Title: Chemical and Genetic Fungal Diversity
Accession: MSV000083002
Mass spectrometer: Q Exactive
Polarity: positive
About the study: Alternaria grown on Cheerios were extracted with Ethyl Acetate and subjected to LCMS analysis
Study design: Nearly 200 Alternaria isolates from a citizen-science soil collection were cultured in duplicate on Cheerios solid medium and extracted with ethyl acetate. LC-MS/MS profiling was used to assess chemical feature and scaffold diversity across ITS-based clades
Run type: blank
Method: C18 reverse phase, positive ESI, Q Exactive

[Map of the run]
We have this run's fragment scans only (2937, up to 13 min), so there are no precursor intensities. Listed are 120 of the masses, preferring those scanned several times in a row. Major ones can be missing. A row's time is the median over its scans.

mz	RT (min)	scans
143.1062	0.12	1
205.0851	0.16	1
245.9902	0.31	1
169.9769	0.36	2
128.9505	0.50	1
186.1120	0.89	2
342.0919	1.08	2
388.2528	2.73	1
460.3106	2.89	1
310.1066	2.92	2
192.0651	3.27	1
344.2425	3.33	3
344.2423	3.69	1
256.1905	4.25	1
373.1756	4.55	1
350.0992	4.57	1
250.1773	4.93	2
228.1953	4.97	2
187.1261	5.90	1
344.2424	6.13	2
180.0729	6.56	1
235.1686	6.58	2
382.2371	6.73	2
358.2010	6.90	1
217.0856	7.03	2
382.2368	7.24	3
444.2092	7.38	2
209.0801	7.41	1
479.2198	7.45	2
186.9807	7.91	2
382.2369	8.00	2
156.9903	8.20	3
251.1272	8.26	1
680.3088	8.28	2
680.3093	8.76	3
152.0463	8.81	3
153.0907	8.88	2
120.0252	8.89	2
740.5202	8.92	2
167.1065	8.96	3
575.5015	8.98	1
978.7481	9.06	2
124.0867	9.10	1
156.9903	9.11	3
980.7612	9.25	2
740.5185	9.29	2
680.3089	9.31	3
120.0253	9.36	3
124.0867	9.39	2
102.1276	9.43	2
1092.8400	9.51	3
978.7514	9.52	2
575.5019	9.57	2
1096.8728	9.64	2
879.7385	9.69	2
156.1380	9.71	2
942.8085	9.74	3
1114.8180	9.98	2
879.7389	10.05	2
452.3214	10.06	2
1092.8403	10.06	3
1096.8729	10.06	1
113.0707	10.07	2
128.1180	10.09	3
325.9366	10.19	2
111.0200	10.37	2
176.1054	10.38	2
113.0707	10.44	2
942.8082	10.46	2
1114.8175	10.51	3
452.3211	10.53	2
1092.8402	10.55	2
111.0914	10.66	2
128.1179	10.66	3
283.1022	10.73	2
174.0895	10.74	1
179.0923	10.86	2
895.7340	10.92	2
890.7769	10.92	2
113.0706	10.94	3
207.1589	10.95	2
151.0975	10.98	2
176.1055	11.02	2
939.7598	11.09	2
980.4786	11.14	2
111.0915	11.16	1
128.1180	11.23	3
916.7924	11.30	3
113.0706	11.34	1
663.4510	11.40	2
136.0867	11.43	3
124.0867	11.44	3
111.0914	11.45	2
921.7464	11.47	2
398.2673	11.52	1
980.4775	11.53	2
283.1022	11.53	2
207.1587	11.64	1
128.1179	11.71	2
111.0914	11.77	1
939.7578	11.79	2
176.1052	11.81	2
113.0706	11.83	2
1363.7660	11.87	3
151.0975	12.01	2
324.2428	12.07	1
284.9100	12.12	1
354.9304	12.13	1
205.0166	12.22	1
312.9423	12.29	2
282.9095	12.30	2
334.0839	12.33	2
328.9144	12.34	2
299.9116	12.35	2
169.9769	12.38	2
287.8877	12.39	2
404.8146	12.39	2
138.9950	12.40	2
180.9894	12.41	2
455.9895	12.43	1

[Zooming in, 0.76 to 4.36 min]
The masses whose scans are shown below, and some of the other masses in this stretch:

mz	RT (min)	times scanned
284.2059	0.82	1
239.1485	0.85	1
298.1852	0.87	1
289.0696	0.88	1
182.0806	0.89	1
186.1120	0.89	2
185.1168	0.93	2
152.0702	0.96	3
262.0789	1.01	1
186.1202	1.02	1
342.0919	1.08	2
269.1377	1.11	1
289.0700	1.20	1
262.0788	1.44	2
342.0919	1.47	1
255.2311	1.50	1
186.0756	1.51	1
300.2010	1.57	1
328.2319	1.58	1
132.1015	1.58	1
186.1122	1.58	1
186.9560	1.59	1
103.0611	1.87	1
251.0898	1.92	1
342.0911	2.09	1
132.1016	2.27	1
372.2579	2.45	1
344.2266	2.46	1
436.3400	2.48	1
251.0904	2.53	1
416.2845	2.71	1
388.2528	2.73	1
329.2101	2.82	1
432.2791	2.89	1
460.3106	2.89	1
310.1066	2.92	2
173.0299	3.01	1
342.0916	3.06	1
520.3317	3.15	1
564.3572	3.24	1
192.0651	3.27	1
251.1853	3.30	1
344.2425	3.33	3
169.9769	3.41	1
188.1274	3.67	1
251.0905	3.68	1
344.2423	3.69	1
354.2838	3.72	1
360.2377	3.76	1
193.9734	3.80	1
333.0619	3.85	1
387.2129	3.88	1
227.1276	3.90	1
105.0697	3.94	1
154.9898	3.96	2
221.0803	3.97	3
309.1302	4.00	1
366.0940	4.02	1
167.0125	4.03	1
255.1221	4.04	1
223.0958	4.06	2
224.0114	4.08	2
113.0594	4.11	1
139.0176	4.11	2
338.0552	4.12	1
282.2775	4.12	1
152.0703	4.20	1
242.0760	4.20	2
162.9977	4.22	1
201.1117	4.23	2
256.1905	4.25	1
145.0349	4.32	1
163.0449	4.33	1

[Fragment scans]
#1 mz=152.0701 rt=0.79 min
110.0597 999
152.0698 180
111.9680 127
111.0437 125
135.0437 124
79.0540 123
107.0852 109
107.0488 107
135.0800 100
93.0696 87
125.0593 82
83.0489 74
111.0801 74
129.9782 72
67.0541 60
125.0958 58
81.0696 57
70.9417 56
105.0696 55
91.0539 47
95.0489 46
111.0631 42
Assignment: Ion formula C8H10NO2+; adduct and structure open. (p = 1.00).
Peak assignments:
  67.0541: C5H7+ loss of C3H3NO2
  79.0540: C6H7+ loss of C2H3NO2
  81.0696: C6H9+ loss of C2HNO2
  83.0489: C5H7O+ loss of C3H3NO
  91.0539: C7H7+ loss of CH3NO2
  93.0696: C7H9+ loss of CHNO2
  95.0489: C6H7O+ loss of C2H3NO
  107.0488: C7H7O+ loss of CH3NO
  110.0597: C6H8NO+ loss of C2H2O
  111.0437: C6H7O2+ loss of C2H3N
  125.0593: C7H9O2+ loss of HCN
  135.0437: C8H7O2+ loss of NH3
  152.0698: C8H10NO2+ (precursor)

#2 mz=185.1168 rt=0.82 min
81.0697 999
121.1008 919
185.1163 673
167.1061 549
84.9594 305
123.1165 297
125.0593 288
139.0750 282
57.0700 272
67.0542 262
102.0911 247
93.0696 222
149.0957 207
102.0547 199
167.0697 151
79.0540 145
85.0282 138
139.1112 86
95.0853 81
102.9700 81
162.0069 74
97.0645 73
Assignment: Ion C10H17O3+, likely [M+H]+ of C10H16O3; structure open. (p = 0.91).
Peak assignments:
  57.0700: C4H9+
  67.0542: C5H7+
  79.0540: C6H7+
  81.0697: C6H9+
  85.0282: C4H5O2+
  93.0696: C7H9+ loss of C3H8O3
  95.0853: C7H11+ loss of C3H6O3
  97.0645: C6H9O+ loss of C4H8O2
  121.1008: C9H13+ loss of CH2O2 + H2O
  123.1165: C9H15+ loss of CH2O3
  125.0593: C7H9O2+ loss of C3H8O
  139.0750: C8H11O2+ loss of C2H6O
  139.1112: C9H15O+ loss of CH2O2
  149.0957: C10H13O+ loss of 2 H2O
  167.1061: C10H15O2+ loss of H2O
  185.1163: C10H17O3+ (precursor)

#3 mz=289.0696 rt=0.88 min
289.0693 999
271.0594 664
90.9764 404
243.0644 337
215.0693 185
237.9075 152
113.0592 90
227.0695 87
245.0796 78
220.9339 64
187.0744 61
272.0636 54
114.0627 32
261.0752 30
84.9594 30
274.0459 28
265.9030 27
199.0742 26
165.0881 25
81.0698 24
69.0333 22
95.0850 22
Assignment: Ion C15H13O6+, likely [M+H]+ of C15H12O6; structure open. (p = 0.97).
Peak assignments:
  187.0744: C12H11O2+
  215.0693: C13H11O3+ loss of C2H2O3
  227.0695: C14H11O3+ loss of CH2O3
  243.0644: C14H11O4+ loss of CH2O2
  245.0796: C14H13O4+ loss of CO2
  261.0752: C14H13O5+ loss of CO
  271.0594: C15H11O5+ loss of H2O
  289.0693: C15H13O6+ (precursor)
Structure candidates for C15H12O6 [M+H]+, most likely first:
  0.30 Dehydroaltenusin, COc1cc(O)c2c(c1)C1=CC(=O)C(O)=CC1(C)OC2=O
  0.12 COc1cc(O)c2c(c1)C1(C=C(O)C(=O)C=C1C)OC2=O
  0.07 Alterlactone, COc1cc(O)c2c(c1)-c1cc(O)c(O)cc1COC2=O
  0.03 COc1cc(O)c2c(c1)C(=O)C1=C(C(=O)OC(C)C1)C2=O
  0.48 something else

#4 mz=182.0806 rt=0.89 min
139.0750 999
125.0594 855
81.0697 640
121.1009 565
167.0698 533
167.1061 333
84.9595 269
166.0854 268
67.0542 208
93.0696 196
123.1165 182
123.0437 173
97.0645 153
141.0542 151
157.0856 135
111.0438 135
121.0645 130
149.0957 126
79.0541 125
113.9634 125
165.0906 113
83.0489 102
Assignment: Ion formula C9H12NO3+; adduct and structure open. (p = 0.97).
Peak assignments:
  67.0542: C5H7+
  79.0541: C6H7+
  81.0697: C6H9+
  83.0489: C5H7O+ loss of C4H5NO2
  93.0696: C7H9+ loss of C2H3NO3
  97.0645: C6H9O+ loss of C3H3NO2
  111.0438: C6H7O2+ loss of C3H5NO
  121.0645: C8H9O+ loss of CH3NO2
  123.0437: C7H7O2+ loss of C2H5NO
  125.0594: C7H9O2+ loss of C2H3NO
  139.0750: C8H11O2+ loss of HNCO
  141.0542: C7H9O3+ loss of C2H3N

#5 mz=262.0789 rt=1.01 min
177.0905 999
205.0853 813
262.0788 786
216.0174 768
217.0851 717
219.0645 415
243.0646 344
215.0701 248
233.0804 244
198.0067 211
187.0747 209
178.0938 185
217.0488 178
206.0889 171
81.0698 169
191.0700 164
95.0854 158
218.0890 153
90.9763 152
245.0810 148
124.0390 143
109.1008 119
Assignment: Tentative composition C14H13O5+. The selected precursor is its M+1 isotope peak. (p = 0.60)

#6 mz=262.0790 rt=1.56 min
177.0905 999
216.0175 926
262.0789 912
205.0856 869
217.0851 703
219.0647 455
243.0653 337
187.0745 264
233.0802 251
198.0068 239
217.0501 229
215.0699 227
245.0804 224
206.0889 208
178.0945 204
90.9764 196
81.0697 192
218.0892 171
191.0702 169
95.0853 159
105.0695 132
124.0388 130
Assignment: By mass alone: 124.0388 C6H6NO2+, 81.0697 C6H9+.

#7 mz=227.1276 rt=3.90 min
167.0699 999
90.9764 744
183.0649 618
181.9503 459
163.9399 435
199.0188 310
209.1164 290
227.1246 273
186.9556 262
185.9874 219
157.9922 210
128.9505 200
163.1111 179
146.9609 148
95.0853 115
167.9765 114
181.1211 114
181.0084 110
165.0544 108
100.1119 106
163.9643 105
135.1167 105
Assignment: Ion C12H19O4+, likely [M+H]+ of C12H18O4; structure open.

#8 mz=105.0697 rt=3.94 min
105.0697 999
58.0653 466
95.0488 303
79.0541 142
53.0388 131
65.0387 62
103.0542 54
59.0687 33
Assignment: Ion formula C8H9+; adduct and structure open.

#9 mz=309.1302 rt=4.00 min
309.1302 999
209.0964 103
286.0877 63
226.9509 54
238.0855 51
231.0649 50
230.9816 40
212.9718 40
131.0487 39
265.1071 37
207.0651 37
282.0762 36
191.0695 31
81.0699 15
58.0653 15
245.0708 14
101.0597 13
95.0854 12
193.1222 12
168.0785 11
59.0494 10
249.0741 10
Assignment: Tentative composition C14H22NaO6+. Another ion of the same compound would help confirm this.

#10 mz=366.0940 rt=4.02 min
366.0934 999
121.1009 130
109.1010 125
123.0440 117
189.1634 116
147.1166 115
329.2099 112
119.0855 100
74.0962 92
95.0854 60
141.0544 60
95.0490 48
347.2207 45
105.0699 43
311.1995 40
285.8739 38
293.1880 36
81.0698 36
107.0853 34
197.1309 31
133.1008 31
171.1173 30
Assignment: By mass alone: 147.1166 C11H15+, 141.0544 C7H9O3+, 133.1008 C10H13+, 123.0440 C7H7O2+, 121.1009 C9H13+, 119.0855 C9H11+, 109.1010 C8H13+, 107.0853 C8H11+, 105.0699 C8H9+, 95.0854 C7H11+, 95.0490 C6H7O+, 81.0698 C6H9+, 74.0962 C4H12N+. Candidate ion formulas, none certain: C13H21NO9P+ 0.18.

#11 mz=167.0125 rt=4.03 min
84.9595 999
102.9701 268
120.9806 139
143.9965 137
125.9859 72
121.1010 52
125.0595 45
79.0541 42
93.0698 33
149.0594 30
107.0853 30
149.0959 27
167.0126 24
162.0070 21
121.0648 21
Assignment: Likely inorganic or metal-containing ion. (p = 0.80)

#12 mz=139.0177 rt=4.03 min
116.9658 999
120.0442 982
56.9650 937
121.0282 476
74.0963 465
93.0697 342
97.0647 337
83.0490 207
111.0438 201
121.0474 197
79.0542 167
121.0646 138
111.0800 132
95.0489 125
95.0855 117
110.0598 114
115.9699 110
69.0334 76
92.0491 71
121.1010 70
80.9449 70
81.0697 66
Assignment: Probably not a sample metabolite as such: calcium adduct ion, CaC4H7N2O+. This scan alone may not settle the call. (p = 0.77)

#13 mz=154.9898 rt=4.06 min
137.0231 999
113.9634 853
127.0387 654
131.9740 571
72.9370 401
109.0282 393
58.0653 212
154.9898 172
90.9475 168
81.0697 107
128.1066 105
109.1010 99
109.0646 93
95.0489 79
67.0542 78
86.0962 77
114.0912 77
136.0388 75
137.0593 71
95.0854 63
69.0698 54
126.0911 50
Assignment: Probably not a sample metabolite as such: iron adduct ion, FeC4H7N2O+. (p = 0.93)

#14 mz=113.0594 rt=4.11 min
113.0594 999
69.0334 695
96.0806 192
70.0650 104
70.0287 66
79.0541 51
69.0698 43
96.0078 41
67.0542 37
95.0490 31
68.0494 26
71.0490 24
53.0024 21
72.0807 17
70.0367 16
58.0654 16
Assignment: By mass alone: 79.0541 C6H7+, 70.0287 C3H4NO+, 69.0698 C5H9+, 69.0334 C4H5O+, 67.0542 C5H7+.

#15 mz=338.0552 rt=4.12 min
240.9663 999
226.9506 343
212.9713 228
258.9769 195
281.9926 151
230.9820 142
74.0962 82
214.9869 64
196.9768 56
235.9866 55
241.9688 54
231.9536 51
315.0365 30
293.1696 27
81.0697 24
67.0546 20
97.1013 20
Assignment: Likely inorganic or metal-containing ion. (p = 0.80)

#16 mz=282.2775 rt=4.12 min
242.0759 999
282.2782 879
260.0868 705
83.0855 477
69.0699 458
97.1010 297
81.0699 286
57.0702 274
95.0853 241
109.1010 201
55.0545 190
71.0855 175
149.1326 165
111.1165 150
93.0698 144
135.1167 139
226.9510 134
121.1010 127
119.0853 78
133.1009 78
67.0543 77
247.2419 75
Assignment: Ion formula C18H36NO+; adduct and structure open. (p = 0.99). Likely class: Fatty Acyls.
Peak assignments:
  55.0545: C4H7+
  57.0702: C4H9+
  67.0543: C5H7+
  69.0699: C5H9+
  71.0855: C5H11+
  81.0699: C6H9+
  83.0855: C6H11+
  93.0698: C7H9+
  95.0853: C7H11+
  97.1010: C7H13+
  109.1010: C8H13+
  111.1165: C8H15+
  119.0853: C9H11+
  121.1010: C9H13+
  133.1009: C10H13+
  135.1167: C10H15+
  149.1326: C11H17+
  247.2419: C18H31+ loss of H2O + NH3
  282.2782: C18H36NO+ (precursor)

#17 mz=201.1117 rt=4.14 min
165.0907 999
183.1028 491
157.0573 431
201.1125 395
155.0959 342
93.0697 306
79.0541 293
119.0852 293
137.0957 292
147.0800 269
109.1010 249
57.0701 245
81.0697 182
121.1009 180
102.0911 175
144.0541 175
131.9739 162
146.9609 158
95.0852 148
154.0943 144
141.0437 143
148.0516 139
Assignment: Ion C10H17O4+, likely [M+H]+ of C10H16O4; structure open. (p = 0.82).
Peak assignments:
  57.0701: C4H9+
  79.0541: C6H7+
  81.0697: C6H9+
  93.0697: C7H9+
  95.0852: C7H11+
  109.1010: C8H13+ loss of C2H4O4
  119.0852: C9H11+
  121.1009: C9H13+ loss of CH4O4
  137.0957: C9H13O+ loss of CH2O2 + H2O
  147.0800: C10H11O+ loss of 3 H2O
  165.0907: C10H13O2+ loss of 2 H2O
  201.1125: C10H17O4+ (precursor)

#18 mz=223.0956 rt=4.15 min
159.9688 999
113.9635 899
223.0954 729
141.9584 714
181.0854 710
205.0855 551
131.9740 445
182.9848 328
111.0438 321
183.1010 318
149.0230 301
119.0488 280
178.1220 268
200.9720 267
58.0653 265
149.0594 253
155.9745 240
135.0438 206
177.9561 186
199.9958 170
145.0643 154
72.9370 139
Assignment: Ion C12H15O4+, likely [M+H]+ of C12H14O4; structure open. Some main peaks are unassigned, so the spectrum may be mixed.

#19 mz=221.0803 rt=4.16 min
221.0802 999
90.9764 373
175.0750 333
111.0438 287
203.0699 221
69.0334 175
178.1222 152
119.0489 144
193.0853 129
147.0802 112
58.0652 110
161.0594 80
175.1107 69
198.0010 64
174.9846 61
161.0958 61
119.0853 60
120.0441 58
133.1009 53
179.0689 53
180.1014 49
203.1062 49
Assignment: Ion formula C12H13O4+; adduct and structure open. (p = 1.00).
Peak assignments:
  69.0334: C4H5O+
  111.0438: C6H7O2+
  119.0489: C8H7O+
  119.0853: C9H11+
  133.1009: C10H13+ loss of C2O4
  147.0802: C10H11O+ loss of C2H2O3
  161.0594: C10H9O2+ loss of C2H4O2
  175.0750: C11H11O2+ loss of CH2O2
  179.0689: C10H11O3+ loss of C2H2O
  193.0853: C11H13O3+ loss of CO
  203.0699: C12H11O3+ loss of H2O
  221.0802: C12H13O4+ (precursor)

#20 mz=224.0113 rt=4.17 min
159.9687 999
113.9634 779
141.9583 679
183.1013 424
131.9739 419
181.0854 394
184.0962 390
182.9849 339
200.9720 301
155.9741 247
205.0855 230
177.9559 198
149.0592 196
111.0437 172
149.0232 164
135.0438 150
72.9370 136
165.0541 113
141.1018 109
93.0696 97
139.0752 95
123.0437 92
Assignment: Probably not a sample metabolite as such: iron adduct ion, FeC7H10N3O2+. (p = 0.90)

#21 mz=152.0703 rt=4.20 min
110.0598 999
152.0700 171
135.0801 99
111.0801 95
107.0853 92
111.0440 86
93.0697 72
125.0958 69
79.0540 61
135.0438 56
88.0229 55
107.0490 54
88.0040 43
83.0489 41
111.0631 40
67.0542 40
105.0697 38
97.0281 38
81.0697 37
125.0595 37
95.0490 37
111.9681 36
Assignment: Ion C8H10NO2+, likely [M+H]+ of C8H9NO2; structure open. (p = 0.82).
Peak assignments:
  79.0540: C6H7+ loss of C2H3NO2
  83.0489: C5H7O+ loss of C3H3NO
  93.0697: C7H9+ loss of CHNO2
  107.0490: C7H7O+ loss of CH3NO
  110.0598: C6H8NO+ loss of C2H2O
  111.0440: C6H7O2+ loss of C2H3N
  135.0438: C8H7O2+ loss of NH3
  152.0700: C8H10NO2+ (precursor)
Structure candidates for C8H9NO2 [M+H]+, most likely first:
  0.31 Acetaminophen, CC(=O)Nc1ccc(O)cc1
  0.08 3-Acetamidophenol, CC(=O)Nc1cccc(O)c1
  0.61 something else

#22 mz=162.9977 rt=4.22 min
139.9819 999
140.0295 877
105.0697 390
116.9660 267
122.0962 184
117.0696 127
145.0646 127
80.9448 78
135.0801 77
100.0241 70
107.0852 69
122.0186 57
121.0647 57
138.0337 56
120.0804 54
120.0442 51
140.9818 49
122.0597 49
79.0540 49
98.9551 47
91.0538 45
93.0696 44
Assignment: Likely inorganic or metal-containing ion. This scan alone may not settle the call. (p = 0.78)

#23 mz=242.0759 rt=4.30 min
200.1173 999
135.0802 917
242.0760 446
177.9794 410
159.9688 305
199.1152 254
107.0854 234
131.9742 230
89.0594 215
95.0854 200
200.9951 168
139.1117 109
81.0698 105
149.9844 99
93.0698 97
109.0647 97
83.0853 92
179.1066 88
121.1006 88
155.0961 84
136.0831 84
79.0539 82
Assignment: By mass alone: 89.0594 C4H9O2+.

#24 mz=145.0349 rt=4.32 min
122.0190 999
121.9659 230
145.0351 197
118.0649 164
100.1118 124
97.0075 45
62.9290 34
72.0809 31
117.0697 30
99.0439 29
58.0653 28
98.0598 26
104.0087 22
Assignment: No annotation.

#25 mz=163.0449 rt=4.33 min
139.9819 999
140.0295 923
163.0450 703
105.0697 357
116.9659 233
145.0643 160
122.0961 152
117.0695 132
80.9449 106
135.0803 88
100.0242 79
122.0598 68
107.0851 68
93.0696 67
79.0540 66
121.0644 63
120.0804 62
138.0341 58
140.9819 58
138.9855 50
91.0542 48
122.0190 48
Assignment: By mass alone: 117.0695 C9H9+.

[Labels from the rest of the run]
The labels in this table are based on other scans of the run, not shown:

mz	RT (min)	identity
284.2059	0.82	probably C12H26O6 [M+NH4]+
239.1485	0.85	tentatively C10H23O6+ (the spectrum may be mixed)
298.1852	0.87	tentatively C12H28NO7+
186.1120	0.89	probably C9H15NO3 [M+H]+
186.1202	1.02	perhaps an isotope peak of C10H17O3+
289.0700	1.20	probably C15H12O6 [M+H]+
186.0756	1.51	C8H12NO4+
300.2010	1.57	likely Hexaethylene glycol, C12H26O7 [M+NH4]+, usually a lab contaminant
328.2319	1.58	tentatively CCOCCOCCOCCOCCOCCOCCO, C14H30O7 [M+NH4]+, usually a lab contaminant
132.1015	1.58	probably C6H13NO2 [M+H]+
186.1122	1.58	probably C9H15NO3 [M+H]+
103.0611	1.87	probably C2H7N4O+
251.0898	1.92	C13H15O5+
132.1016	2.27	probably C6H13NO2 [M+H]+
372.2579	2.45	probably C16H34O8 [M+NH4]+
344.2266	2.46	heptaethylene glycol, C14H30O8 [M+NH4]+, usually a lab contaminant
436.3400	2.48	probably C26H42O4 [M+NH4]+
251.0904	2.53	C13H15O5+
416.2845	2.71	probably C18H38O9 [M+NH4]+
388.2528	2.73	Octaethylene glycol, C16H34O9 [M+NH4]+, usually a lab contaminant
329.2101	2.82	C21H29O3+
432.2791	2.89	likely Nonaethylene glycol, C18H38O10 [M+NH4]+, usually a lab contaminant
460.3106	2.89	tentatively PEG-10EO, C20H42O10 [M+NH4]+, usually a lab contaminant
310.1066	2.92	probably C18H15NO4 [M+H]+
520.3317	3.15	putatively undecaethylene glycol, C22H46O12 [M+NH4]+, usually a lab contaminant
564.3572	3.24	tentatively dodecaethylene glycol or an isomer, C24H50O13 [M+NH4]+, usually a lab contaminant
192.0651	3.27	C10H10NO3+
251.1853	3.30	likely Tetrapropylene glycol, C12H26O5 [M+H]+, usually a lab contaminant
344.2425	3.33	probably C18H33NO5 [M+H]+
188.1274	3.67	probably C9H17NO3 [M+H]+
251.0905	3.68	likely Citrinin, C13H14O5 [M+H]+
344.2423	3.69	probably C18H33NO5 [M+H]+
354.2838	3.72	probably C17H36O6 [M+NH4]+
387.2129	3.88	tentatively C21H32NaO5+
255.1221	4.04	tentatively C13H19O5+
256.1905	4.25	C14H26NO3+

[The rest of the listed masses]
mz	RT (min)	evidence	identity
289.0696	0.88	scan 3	probably C15H12O6 [M+H]+
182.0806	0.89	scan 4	C9H12NO3+
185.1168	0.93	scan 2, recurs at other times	probably C10H16O3 [M+H]+ (perhaps background, or a peak's tail)
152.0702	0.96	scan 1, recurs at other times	C8H10NO2+ (perhaps background, or a peak's tail)
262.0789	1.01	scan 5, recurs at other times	perhaps an isotope peak of C14H13O5+ (perhaps background, or a peak's tail)
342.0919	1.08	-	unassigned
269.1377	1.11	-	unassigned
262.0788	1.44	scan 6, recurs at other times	unassigned (perhaps background, or a peak's tail)
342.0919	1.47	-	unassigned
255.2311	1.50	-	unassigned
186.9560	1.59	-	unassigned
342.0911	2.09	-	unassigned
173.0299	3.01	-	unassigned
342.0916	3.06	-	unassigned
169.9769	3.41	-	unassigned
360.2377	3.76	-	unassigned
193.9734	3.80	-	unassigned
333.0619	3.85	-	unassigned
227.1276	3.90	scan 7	probably C12H18O4 [M+H]+
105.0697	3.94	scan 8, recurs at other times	probably C8H9+ (perhaps background, or a peak's tail)
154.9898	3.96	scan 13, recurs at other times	probably an iron adduct ion (perhaps background, or a peak's tail)
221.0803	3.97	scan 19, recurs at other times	C12H13O4+ (perhaps background, or a peak's tail)
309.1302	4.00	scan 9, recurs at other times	tentatively C14H22NaO6+ (perhaps background, or a peak's tail)
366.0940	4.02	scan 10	unassigned
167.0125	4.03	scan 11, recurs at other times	probably an inorganic or metal-containing ion (perhaps background, or a peak's tail)
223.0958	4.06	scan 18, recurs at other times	probably C12H14O4 [M+H]+ (the spectrum may be mixed) (perhaps background, or a peak's tail)
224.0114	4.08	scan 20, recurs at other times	probably an iron adduct ion (perhaps background, or a peak's tail)
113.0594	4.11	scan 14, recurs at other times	unassigned (perhaps background, or a peak's tail)
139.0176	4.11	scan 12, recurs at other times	probably a calcium adduct ion (perhaps background, or a peak's tail)
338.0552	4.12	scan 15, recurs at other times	probably an inorganic or metal-containing ion (perhaps background, or a peak's tail)
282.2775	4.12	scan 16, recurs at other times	C18H36NO+ (perhaps background, or a peak's tail)
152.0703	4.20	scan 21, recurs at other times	probably C8H9NO2 [M+H]+ (perhaps background, or a peak's tail)
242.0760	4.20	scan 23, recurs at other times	unassigned (perhaps background, or a peak's tail)
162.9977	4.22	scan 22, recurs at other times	probably an inorganic or metal-containing ion (perhaps background, or a peak's tail)
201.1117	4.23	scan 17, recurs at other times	probably C10H16O4 [M+H]+ (perhaps background, or a peak's tail)
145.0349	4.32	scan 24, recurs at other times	unassigned (perhaps background, or a peak's tail)
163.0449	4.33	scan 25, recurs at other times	unassigned (perhaps background, or a peak's tail)